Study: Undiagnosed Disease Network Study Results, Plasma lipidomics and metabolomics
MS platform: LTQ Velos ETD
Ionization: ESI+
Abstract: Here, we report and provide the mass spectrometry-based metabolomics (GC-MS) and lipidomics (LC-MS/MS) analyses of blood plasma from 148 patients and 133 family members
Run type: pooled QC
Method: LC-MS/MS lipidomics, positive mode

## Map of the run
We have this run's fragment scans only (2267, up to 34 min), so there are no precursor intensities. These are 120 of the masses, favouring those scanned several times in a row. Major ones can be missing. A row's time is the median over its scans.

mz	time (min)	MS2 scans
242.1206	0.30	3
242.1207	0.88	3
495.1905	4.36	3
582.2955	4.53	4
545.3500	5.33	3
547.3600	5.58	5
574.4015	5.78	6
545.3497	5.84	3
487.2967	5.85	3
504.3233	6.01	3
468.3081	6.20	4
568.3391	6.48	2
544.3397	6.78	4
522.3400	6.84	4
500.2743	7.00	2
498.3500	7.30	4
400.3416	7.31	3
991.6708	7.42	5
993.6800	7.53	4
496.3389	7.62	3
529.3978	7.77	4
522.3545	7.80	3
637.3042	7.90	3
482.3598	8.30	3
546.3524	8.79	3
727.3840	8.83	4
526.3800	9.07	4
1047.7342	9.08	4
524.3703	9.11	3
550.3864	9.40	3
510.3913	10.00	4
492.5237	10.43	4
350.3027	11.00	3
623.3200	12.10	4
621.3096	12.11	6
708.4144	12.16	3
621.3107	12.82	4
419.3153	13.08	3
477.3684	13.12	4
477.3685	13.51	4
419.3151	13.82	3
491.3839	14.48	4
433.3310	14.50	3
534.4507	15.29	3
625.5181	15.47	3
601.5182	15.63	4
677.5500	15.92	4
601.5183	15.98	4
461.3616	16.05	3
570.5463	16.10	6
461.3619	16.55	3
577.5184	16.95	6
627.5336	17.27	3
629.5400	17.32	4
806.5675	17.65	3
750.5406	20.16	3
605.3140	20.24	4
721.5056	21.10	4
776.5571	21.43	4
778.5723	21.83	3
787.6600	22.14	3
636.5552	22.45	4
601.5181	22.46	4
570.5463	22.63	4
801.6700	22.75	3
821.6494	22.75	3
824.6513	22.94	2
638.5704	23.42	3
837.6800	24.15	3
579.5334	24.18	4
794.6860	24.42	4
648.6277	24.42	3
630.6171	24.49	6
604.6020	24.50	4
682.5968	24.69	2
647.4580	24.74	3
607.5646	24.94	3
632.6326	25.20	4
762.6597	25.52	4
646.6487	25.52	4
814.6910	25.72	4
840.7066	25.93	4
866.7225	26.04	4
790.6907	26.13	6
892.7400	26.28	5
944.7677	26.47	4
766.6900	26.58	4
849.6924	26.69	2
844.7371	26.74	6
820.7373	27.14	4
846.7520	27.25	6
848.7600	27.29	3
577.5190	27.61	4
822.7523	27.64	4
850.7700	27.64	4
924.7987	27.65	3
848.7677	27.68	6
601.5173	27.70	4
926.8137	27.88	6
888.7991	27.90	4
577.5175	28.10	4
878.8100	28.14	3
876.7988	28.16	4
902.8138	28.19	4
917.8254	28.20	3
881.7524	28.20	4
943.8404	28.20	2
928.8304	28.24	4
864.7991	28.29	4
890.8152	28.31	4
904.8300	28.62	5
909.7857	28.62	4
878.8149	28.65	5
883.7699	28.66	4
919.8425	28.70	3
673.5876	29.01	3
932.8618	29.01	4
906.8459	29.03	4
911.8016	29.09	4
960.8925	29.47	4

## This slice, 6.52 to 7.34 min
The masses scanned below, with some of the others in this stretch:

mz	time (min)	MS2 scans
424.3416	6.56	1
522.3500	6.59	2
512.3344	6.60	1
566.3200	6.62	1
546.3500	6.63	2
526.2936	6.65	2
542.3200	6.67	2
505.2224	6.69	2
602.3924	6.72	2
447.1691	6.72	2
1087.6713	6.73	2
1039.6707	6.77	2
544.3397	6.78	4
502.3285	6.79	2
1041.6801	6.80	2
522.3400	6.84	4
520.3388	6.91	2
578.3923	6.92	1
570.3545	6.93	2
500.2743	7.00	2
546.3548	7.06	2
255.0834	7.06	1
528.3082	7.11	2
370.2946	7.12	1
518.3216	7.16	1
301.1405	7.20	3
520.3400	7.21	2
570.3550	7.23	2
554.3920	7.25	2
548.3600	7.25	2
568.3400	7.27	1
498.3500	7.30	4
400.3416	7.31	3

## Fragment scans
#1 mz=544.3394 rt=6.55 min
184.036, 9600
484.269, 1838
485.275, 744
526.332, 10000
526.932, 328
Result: Composition C28H51NO7P+; not identified further. This scan alone may not settle the call.

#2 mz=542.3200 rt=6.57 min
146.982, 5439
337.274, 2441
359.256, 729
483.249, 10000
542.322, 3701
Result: Likely formula C26H50NO7P ([M+Na]+, ion C26H50NNaO7P+).
Peaks:
146.982 = C2H5NaO4P+
337.274 = C21H37O3+
359.256 = C21H36NaO3+ (loss of C5H14NO4P)
483.249 = C23H41NaO7P+ (loss of C3H9N)
542.322 = C26H50NNaO7P+ precursor

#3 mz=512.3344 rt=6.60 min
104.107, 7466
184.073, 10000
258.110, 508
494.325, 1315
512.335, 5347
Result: A weak lead: LPC 16:0;O, C24H50NO8P, [M+H]+.
Peaks:
104.107 = C5H14NO+
184.073 = C5H15NO4P+
258.110 = C8H21NO6P+
494.325 = C24H49NO7P+ (loss of H2O)
512.335 = C24H51NO8P+ precursor

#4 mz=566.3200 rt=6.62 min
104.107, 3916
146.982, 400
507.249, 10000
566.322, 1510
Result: Probably LPC 20:4, C28H50NO7P, as [M+Na]+.
Peaks:
104.107 = C5H14NO+
146.982 = C2H5NaO4P+
507.249 = C25H41NaO7P+ (loss of C3H9N)
566.322 = C28H50NNaO7P+ precursor

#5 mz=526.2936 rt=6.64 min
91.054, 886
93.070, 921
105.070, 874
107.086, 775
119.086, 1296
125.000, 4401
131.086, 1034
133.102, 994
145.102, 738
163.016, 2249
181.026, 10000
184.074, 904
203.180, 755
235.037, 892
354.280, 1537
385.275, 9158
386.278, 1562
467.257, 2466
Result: Composition C27H45NO7P+; not identified further.
Peaks:
91.054 = C7H7+
93.070 = C7H9+
105.070 = C8H9+
107.086 = C8H11+
119.086 = C9H11+
125.000 = C2H6O4P+
131.086 = C10H11+
133.102 = C10H13+
145.102 = C11H13+
163.016 = C5H8O4P+
181.026 = C5H10O5P+
184.074 = C5H15NO4P+
203.180 = C15H23+
235.037 = C8H12O6P+
354.280 = C24H36NO+ (loss of C3H9O6P)
385.275 = C25H37O3+ (loss of C2H8NO4P)
467.257 = C25H40O6P+ (loss of C2H5NO)

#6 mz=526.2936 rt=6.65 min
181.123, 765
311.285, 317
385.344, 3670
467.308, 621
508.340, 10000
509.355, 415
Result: Best ion formula, uncertain: C27H45NO7P+. This scan alone may not settle the call. Some main peaks are unassigned, so the spectrum may be mixed.

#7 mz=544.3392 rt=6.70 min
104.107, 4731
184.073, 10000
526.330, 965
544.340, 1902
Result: lysophosphatidylcholine; LPC 20:4; C28H50NO7P; [M+H]+.
Peaks:
104.107 = C5H14NO+
184.073 = C5H15NO4P+
526.330 = C28H49NO6P+ (loss of H2O)
544.340 = C28H51NO7P+ precursor

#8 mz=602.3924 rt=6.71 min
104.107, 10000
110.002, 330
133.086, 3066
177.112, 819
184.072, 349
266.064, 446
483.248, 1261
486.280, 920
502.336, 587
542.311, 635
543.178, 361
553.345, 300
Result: Fragments with one fitting formula: 133.086 C6H13O3+, 104.107 C5H14NO+. Formula: undetermined. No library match.

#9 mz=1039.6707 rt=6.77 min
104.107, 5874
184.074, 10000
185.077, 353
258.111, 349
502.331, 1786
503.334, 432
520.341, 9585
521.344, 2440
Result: Best ion formula, uncertain: C52H101N2O14P2+.
Peaks:
104.107 = C5H14NO+
184.074 = C5H15NO4P+

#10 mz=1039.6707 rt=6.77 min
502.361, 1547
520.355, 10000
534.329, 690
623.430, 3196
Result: Best ion formula, uncertain: C52H101N2O14P2+. This scan alone may not settle the call. Some main peaks are unassigned, so the spectrum may be mixed.

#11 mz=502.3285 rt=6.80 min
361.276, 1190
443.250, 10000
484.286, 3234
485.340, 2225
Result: Best ion formula, uncertain: C26H49NO6P+. This scan alone may not settle the call.

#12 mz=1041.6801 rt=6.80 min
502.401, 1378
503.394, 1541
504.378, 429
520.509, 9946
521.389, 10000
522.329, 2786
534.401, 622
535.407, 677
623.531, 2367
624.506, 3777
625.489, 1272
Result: Best ion formula, uncertain: C52H101N2O14P2+. What was isolated is the M+2 isotope of that ion.

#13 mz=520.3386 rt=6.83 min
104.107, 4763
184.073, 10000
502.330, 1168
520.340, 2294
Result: LPC 18:2, C26H50NO7P, [M+H]+; lysophosphatidylcholine by its class-specific fragments.
Peaks:
104.107 = C5H14NO+
184.073 = C5H15NO4P+
502.330 = C26H49NO6P+ (loss of H2O)
520.340 = C26H51NO7P+ precursor

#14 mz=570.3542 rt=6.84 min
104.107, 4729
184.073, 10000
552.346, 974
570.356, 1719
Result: LPC 22:5, C30H52NO7P, [M+H]+; lysophosphatidylcholine by its class-specific fragments.
Peaks:
104.107 = C5H14NO+
184.073 = C5H15NO4P+
552.346 = C30H51NO6P+ (loss of H2O)
570.356 = C30H53NO7P+ precursor

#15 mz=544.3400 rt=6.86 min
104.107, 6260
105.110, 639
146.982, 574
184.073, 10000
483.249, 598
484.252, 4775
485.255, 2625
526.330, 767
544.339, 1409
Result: Probably LPC 20:4, C28H50NO7P, as [M+H]+.
Peaks:
104.107 = C5H14NO+
184.073 = C5H15NO4P+
526.330 = C28H49NO6P+ (loss of H2O)
544.339 = C28H51NO7P+ precursor

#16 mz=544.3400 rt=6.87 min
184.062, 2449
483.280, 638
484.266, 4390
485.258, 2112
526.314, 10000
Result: Best ion formula, uncertain: C28H51NO7P+. This scan alone may not settle the call. Some main peaks are unassigned, so the spectrum may be mixed.

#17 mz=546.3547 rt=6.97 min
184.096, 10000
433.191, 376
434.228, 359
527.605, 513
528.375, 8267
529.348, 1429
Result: A weak lead: LPC 20:3, C28H52NO7P, [M+H]+. This scan alone may not settle the call.
Peaks:
184.096 = C9H14NO3+

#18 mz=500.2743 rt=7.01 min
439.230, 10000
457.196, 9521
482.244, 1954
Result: Composition C23H44NNaO7P+; not identified further. This scan alone may not settle the call. Some main peaks are unassigned, so the spectrum may be mixed.

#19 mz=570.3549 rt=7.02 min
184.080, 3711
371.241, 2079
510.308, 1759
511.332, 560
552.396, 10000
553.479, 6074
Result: Best ion formula, uncertain: C30H53NO7P+. This scan alone may not settle the call. Some main peaks are unassigned, so the spectrum may be mixed.

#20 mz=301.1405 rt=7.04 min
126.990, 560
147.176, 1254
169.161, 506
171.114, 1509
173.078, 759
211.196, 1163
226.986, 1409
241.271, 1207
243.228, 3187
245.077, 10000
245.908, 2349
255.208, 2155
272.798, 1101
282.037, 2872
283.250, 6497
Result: Composition C16H22NaO4+; not identified further. Another ion of the same compound would help confirm this.

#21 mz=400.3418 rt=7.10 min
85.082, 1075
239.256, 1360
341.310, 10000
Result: Composition C23H46NO4+; not identified further. Some main peaks are unassigned, so the spectrum may be mixed.

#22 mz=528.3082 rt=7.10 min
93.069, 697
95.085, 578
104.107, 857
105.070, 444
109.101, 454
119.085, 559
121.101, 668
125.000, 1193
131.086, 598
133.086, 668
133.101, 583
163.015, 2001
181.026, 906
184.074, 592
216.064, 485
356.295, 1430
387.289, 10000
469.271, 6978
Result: Composition C27H47NO7P+; not identified further.
Peaks:
93.069 = C7H9+
95.085 = C7H11+
104.107 = C5H14NO+
105.070 = C8H9+
109.101 = C8H13+
119.085 = C9H11+
121.101 = C9H13+
125.000 = C2H6O4P+
131.086 = C10H11+
133.101 = C10H13+
163.015 = C5H8O4P+
181.026 = C5H10O5P+
184.074 = C5H15NO4P+
216.064 = C5H15NO6P+
356.295 = C24H38NO+ (loss of C3H9O6P)
387.289 = C25H39O3+ (loss of C2H8NO4P)
469.271 = C25H42O6P+ (loss of C2H5NO)

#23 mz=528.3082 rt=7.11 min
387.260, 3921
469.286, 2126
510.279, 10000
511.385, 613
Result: Composition C27H47NO7P+; not identified further. This scan alone may not settle the call. Some main peaks are unassigned, so the spectrum may be mixed.

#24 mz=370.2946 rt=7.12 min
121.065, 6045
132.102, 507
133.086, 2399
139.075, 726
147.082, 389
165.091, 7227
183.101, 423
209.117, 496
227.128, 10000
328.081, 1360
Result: Composition C21H40NO4+; not identified further.
Peaks:
121.065 = C8H9O+
139.075 = C8H11O2+
165.091 = C10H13O2+
183.101 = C10H15O3+ (loss of C11H25NO)
227.128 = C12H19O4+ (loss of C9H21N)

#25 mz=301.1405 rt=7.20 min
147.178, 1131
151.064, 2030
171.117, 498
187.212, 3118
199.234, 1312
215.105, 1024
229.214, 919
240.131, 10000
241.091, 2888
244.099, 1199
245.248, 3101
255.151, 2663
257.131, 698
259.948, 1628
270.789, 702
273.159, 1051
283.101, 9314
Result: Composition C16H22NaO4+; not identified further. Another ion of the same compound would help confirm this.

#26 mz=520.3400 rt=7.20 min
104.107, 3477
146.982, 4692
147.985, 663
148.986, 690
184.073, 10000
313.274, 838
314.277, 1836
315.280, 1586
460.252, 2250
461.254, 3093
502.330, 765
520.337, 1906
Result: A weak lead: LPC 18:2, C26H50NO7P, [M+H]+.
Peaks:
104.107 = C5H14NO+
184.073 = C5H15NO4P+
313.274 = C19H37O3+
502.330 = C26H49NO6P+ (loss of H2O)
520.337 = C26H51NO7P+ precursor

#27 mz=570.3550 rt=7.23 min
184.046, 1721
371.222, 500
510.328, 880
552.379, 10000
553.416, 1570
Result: Composition C30H53NO7P+; not identified further. This scan alone may not settle the call. Some main peaks are unassigned, so the spectrum may be mixed.

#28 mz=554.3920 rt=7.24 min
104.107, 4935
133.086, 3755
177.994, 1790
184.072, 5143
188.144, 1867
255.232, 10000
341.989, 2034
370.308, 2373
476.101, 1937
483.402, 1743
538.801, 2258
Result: Best ion formula, uncertain: C26H57N3O7P+. This scan alone may not settle the call.
Peaks:
104.107 = C5H14NO+
255.232 = C16H31O2+

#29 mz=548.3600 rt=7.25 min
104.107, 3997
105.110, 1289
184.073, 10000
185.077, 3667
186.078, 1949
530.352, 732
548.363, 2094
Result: Best ion formula, uncertain: C28H53NO7P+. What was isolated is the M+2 isotope of that ion.

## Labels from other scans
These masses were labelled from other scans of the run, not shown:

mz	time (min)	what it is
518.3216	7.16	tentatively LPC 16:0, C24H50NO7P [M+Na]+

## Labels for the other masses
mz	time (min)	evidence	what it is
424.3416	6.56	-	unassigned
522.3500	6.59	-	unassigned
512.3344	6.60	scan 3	tentatively LPC 16:0;O, C24H50NO8P [M+H]+
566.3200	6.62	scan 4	likely LPC 20:4, C28H50NO7P [M+Na]+
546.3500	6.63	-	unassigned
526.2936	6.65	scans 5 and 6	C27H45NO7P+
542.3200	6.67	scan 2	probably C26H50NO7P [M+Na]+
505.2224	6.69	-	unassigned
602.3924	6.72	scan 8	unassigned
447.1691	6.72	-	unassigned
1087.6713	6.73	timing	probably [2M+H]+ of the molecule that gives 544.3397 (LPC 20:4)
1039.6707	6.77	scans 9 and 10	tentatively C52H101N2O14P2+
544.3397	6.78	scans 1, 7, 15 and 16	LPC 20:4, C28H50NO7P [M+H]+
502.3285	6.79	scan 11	tentatively C26H49NO6P+
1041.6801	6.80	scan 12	perhaps an isotope peak of C52H101N2O14P2+
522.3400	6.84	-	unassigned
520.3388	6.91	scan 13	LPC 18:2, C26H50NO7P [M+H]+
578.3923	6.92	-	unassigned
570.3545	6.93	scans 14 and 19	LPC 22:5, C30H52NO7P [M+H]+
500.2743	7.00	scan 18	probably C23H44NNaO7P+ (the spectrum may be mixed)
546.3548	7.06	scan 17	tentatively LPC 20:3, C28H52NO7P [M+H]+
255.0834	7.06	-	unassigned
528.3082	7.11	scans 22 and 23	C27H47NO7P+
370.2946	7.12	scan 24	C21H40NO4+
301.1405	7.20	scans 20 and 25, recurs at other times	probably C16H22NaO4+ (perhaps background, or a peak's tail)
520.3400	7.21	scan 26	tentatively LPC 18:2, C26H50NO7P [M+H]+
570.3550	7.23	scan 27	probably C30H53NO7P+ (the spectrum may be mixed)
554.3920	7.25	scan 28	tentatively C26H57N3O7P+
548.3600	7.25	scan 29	perhaps an isotope peak of C28H53NO7P+
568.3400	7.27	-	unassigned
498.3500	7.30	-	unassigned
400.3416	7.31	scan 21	probably C23H46NO4+ (the spectrum may be mixed)

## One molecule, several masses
- At 6.78 min, 2 masses probably come from one molecule, LPC 20:4 (C28H50NO7P): 544.3397 [M+H]+ and 1087.6713 [2M+H]+.